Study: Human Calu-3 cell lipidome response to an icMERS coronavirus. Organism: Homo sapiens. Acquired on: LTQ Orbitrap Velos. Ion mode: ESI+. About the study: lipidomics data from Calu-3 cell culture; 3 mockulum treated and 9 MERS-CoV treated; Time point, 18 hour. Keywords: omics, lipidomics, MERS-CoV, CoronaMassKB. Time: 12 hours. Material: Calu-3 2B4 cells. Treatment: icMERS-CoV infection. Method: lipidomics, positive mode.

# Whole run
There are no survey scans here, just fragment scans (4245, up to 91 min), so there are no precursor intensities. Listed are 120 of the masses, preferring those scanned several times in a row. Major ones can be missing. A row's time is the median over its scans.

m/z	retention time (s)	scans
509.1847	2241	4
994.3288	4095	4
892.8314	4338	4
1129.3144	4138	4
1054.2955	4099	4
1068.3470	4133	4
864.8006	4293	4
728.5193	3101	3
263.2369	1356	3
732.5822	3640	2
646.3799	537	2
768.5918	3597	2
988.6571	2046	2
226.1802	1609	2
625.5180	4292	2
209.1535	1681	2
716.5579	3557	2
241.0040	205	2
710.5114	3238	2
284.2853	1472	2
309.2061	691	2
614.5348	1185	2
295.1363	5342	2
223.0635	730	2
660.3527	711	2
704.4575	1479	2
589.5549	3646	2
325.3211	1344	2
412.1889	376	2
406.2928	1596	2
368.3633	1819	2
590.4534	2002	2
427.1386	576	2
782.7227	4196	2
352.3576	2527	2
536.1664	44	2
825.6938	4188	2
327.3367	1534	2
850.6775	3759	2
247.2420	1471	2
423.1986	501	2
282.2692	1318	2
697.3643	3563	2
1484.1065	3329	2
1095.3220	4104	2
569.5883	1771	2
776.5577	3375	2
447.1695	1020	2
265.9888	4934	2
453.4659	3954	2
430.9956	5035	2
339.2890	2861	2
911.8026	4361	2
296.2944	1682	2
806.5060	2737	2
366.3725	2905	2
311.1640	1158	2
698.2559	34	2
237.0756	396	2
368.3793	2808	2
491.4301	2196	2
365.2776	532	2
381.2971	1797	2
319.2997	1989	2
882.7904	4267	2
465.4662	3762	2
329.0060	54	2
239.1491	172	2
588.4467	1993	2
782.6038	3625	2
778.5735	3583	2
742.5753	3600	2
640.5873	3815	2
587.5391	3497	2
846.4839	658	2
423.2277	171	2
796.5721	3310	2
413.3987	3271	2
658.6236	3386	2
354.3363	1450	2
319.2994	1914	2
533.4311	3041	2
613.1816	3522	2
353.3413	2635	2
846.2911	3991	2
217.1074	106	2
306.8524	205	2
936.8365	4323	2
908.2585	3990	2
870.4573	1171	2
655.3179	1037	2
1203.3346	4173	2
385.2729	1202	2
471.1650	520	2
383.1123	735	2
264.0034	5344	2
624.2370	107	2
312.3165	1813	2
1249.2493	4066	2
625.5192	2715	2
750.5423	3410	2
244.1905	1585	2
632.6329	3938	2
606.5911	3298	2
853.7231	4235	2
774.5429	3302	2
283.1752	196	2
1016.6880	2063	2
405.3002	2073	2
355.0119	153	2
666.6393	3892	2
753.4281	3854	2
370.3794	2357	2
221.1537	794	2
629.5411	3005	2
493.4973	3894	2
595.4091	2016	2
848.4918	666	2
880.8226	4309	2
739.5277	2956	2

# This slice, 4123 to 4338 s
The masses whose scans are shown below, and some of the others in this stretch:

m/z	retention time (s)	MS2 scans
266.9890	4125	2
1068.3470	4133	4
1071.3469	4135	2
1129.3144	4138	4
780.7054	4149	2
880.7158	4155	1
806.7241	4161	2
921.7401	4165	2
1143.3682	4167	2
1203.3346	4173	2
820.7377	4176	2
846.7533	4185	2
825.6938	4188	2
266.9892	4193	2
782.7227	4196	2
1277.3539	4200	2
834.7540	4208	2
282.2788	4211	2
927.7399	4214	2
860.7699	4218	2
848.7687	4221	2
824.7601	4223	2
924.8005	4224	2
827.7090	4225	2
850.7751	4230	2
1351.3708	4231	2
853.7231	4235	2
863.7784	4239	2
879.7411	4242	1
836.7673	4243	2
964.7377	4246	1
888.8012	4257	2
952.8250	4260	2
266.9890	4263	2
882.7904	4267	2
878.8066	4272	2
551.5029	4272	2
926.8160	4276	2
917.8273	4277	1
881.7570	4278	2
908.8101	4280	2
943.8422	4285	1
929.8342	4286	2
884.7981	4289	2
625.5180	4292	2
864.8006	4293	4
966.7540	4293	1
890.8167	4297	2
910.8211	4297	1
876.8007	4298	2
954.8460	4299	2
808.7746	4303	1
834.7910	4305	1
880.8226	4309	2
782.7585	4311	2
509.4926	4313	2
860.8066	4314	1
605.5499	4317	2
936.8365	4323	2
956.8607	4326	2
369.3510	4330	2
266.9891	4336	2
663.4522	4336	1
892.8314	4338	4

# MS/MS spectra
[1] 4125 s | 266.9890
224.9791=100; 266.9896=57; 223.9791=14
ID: Likely inorganic or metal-containing ion. Estimated probability 0.80.

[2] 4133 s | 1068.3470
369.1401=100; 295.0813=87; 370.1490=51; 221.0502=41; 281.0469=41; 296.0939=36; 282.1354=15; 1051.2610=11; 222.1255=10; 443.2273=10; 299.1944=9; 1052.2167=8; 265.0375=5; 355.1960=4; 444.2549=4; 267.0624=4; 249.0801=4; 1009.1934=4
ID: Likely siloxane background ion. A better scan would help confirm this. Estimated probability 0.93.

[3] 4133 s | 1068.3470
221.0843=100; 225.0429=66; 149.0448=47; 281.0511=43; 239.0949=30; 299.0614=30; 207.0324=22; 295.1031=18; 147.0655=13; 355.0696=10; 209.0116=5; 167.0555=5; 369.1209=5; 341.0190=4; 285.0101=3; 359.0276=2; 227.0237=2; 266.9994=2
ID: By mass alone: 149.0448 C5H9O5+, 147.0655 C6H11O4+.

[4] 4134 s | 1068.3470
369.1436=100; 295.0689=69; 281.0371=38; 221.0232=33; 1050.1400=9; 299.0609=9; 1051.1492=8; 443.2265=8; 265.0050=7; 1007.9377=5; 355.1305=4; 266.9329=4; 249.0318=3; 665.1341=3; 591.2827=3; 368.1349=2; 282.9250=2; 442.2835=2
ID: Likely siloxane background ion. A better scan would help confirm this. Estimated probability 0.93.

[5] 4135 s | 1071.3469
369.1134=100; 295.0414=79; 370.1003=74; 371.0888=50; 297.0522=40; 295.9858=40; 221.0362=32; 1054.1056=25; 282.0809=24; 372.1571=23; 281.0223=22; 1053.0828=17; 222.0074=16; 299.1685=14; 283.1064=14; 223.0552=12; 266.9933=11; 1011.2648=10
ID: Likely siloxane background ion. A better scan would help confirm this. Estimated probability 0.93.

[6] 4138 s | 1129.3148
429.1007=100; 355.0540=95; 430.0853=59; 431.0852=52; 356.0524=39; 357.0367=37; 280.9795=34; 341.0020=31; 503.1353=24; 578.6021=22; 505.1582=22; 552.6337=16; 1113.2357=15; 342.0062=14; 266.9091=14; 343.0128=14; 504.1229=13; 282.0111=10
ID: Likely siloxane background ion. A better scan would help confirm this. Estimated probability 0.93.

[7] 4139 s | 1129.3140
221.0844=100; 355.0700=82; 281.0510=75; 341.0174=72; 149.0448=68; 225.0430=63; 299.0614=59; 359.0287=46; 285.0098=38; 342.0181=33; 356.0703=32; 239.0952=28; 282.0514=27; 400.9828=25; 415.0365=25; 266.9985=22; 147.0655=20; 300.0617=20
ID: By mass alone: 149.0448 C5H9O5+, 147.0655 C6H11O4+.

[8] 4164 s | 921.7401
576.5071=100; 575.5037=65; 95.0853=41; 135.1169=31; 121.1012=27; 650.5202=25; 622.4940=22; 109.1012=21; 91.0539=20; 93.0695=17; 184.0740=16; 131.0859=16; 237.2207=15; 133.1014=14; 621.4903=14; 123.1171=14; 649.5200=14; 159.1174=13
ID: By mass alone: 159.1174 C12H15+, 135.1169 C10H15+, 133.1014 C10H13+, 131.0859 C10H11+, 123.1171 C9H15+, 121.1012 C9H13+, 109.1012 C8H13+, 95.0853 C7H11+, 93.0695 C7H9+, 91.0539 C7H7+.

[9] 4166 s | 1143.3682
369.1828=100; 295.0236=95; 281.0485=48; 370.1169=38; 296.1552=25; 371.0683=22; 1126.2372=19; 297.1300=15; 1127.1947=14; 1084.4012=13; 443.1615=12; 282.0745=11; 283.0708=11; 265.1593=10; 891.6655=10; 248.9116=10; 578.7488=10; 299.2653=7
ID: Tentative composition C56H64NaO24+. Estimated probability 0.55.
Peaks:
  443.1615 = C29H24NaO3+
  370.1169 = C22H19NaO4+•
  369.1828 = C24H26NaO2+
  297.1300 = C13H22NaO6+
  296.1552 = C23H20+•
  282.0745 = C13H14O7+•
  281.0485 = C7H14NaO10+
  265.1593 = C19H21O+

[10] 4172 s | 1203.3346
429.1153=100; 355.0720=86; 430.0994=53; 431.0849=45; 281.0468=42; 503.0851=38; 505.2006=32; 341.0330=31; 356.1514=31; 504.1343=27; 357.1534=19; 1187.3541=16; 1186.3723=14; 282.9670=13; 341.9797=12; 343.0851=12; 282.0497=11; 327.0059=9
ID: Likely siloxane background ion. A better scan would help confirm this. Estimated probability 0.93.

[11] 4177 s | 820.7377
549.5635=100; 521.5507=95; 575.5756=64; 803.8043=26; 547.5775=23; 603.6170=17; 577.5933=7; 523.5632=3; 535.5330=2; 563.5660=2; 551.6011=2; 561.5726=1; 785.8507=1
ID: Composition C51H98NO6+; not identified further. A better scan would help confirm this.

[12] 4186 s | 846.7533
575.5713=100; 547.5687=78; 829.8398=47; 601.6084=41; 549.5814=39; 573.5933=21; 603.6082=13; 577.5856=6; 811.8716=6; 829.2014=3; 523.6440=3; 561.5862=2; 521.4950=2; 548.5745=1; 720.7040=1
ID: Tentative composition C53H100NO6+.

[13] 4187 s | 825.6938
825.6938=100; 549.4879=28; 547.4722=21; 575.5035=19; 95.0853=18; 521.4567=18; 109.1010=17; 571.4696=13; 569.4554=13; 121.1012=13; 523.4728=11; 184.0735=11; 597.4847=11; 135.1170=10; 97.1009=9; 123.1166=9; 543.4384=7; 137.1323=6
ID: By mass alone: 137.1323 C10H17+, 135.1170 C10H15+, 123.1166 C9H15+, 121.1012 C9H13+, 109.1010 C8H13+, 97.1009 C7H13+, 95.0853 C7H11+.

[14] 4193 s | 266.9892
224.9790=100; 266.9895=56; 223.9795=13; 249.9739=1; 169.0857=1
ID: Likely inorganic or metal-containing ion. Estimated probability 0.80.

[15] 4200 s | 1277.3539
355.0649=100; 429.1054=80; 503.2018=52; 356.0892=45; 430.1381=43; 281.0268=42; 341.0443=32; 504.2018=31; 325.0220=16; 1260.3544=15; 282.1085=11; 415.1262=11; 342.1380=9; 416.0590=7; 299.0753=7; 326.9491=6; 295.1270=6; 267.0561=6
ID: Likely siloxane background ion. A better scan would help confirm this. Estimated probability 0.93.

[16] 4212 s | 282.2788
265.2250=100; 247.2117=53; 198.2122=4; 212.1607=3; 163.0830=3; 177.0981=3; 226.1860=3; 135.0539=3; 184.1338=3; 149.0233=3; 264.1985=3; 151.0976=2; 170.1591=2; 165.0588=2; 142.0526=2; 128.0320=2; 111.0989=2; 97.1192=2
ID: Composition C18H36NO+; not identified further. A better scan would help confirm this. Some main peaks are unassigned, so the spectrum may be mixed.

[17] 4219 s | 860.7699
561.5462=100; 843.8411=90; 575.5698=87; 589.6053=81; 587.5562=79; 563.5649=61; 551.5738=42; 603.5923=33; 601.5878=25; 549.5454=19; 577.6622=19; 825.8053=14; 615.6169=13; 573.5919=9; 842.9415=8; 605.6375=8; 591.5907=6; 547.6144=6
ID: Tentative composition C54H102NO6+.

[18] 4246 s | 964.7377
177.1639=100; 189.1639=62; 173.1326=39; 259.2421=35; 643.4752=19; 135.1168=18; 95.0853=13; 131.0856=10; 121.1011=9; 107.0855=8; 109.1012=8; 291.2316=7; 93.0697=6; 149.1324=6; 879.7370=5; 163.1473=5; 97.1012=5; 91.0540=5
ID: Tentative composition C63H98NO6+. Estimated probability 0.51.
Peaks:
  643.4752 = C46H61NO+•
  291.2316 = C19H31O2+
  259.2421 = C19H31+
  189.1639 = C14H21+
  177.1639 = C13H21+
  173.1326 = C13H17+
  163.1473 = C12H19+
  149.1324 = C11H17+
  135.1168 = C10H15+
  131.0856 = C10H11+
  121.1011 = C9H13+
  109.1012 = C8H13+
  107.0855 = C8H11+
  97.1012 = C7H13+
  95.0853 = C7H11+
  93.0697 = C7H9+
  91.0540 = C7H7+

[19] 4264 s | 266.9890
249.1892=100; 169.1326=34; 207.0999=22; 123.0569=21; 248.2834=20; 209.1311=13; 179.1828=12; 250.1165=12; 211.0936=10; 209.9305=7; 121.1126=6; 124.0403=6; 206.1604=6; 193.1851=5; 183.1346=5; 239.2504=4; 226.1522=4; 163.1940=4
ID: Likely inorganic or metal-containing ion. A better scan would help confirm this. Estimated probability 0.78.

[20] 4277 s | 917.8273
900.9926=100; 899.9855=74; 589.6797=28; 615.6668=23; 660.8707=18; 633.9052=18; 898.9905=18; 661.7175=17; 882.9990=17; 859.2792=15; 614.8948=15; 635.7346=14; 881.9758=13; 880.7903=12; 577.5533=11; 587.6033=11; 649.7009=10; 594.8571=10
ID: Tentative composition C57H109N2O6+. A better scan would help confirm this.

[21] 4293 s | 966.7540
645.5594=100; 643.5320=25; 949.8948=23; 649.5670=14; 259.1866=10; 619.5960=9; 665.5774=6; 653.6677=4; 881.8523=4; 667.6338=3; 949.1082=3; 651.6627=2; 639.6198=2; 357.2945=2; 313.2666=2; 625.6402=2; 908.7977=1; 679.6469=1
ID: Tentative composition C63H100NO6+. Estimated probability 0.71.
Peaks:
  645.5594 = C45H73O2+

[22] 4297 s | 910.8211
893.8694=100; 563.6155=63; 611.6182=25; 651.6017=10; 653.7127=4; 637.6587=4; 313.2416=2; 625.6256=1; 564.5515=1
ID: Tentative composition C59H108NO5+. Another ion of the same compound would help confirm this. Some main peaks are unassigned, so the spectrum may be mixed.

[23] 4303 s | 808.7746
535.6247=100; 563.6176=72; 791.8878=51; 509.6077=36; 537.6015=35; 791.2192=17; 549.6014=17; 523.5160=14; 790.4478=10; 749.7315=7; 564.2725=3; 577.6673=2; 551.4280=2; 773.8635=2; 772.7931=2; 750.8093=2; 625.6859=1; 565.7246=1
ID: Tentative composition C51H102NO5+. A better scan would help confirm this.

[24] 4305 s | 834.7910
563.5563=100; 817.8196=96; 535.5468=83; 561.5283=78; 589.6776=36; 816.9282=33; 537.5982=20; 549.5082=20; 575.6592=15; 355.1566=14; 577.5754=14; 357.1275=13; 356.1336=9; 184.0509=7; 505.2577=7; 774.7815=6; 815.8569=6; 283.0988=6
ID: Tentative composition C53H104NO5+.

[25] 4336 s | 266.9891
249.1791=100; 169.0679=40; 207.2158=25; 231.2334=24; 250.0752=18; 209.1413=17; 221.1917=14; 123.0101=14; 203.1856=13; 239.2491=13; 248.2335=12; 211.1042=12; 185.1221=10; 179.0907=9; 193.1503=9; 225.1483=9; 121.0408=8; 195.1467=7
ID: Likely inorganic or metal-containing ion. A better scan would help confirm this. Estimated probability 0.78.

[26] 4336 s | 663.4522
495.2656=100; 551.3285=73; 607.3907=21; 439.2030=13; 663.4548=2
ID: [M+H]+ of C42H63O4P; probably Tris(2,4-di-tert-butylphenyl)phosphate, CC(C)(C)c1ccc(OP(=O)(Oc2ccc(C(C)(C)C)cc2C(C)(C)C)Oc2ccc(C(C)(C)C)cc2C(C)(C)C)c(C(C)(C)C)c1 or a near isomer. Estimated probability 0.75. Likely class: Organic phosphoric acids and derivatives.
Ranked candidates for C42H63O4P [M+H]+:
  Tris(2,4-di-tert-butylphenyl)phosphate, CC(C)(C)c1ccc(OP(=O)(Oc2ccc(C(C)(C)C)cc2C(C)(C)C)Oc2ccc(C(C)(C)C)cc2C(C)(C)C)c(C(C)(C)C)c1 0.40
  tris(3,5-ditert-butylphenyl) phosphate, CC(C)(C)c1cc(OP(=O)(Oc2cc(C(C)(C)C)cc(C(C)(C)C)c2)Oc2cc(C(C)(C)C)cc(C(C)(C)C)c2)cc(C(C)(C)C)c1 0.04
  other 0.56
Peaks:
  663.4548 = precursor
  607.3907 = C38H56O4P+ (loss of C4H8)
  551.3285 = C34H48O4P+ (loss of C8H16)
  495.2656 = C30H40O4P+ (loss of C12H24)
  439.2030 = C26H32O4P+

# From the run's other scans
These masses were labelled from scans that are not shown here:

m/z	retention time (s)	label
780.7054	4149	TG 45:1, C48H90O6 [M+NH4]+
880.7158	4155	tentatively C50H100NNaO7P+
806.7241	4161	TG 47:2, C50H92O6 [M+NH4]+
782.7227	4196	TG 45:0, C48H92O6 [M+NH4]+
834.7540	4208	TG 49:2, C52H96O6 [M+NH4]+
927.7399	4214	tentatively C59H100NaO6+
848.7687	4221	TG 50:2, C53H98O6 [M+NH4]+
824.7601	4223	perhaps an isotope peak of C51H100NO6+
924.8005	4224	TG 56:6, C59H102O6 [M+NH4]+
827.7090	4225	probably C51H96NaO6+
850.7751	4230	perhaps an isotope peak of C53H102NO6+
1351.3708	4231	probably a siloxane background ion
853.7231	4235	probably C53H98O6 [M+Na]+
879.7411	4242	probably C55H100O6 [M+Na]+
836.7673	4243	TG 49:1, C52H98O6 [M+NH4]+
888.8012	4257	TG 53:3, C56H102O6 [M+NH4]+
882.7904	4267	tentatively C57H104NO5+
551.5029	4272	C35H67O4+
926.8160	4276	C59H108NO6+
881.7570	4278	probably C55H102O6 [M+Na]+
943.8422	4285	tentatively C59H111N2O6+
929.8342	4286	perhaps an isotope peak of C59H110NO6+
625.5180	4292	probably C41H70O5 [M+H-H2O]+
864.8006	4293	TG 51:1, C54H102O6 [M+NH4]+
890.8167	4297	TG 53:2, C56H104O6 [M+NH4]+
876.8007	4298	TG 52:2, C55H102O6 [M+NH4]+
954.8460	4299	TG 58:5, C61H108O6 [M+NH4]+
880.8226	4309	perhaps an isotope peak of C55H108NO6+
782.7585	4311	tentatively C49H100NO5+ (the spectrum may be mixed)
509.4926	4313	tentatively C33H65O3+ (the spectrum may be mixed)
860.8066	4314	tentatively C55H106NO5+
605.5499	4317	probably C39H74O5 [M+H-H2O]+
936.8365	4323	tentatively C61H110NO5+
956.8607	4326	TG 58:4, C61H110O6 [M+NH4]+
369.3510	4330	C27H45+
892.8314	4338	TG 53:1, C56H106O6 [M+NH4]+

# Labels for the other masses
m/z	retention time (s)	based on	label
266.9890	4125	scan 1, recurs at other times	probably an inorganic or metal-containing ion (perhaps background, or a peak's tail)
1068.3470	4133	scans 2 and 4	probably a siloxane background ion
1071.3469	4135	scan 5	probably a siloxane background ion
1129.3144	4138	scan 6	probably a siloxane background ion
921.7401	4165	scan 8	no label
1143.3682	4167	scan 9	tentatively C56H64NaO24+
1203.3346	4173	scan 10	probably a siloxane background ion
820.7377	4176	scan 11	probably C51H98NO6+
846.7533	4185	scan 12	tentatively C53H100NO6+
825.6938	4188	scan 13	no label
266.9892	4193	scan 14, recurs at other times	probably an inorganic or metal-containing ion (perhaps background, or a peak's tail)
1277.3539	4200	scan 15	probably a siloxane background ion
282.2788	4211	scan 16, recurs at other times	probably C18H36NO+ (the spectrum may be mixed) (perhaps background, or a peak's tail)
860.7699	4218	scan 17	tentatively C54H102NO6+
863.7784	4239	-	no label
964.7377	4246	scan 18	tentatively C63H98NO6+
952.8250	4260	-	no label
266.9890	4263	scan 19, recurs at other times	probably an inorganic or metal-containing ion (perhaps background, or a peak's tail)
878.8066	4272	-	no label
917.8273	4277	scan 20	tentatively C57H109N2O6+
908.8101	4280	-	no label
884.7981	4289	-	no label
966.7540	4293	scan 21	tentatively C63H100NO6+
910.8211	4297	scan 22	tentatively C59H108NO5+ (the spectrum may be mixed)
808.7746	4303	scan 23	tentatively C51H102NO5+
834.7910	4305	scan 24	tentatively C53H104NO5+
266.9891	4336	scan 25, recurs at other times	probably an inorganic or metal-containing ion (perhaps background, or a peak's tail)
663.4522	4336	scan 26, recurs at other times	likely Tris(2,4-di-tert-butylphenyl)phosphate or an isomer, C42H63O4P [M+H]+, usually a lab contaminant (perhaps background, or a peak's tail)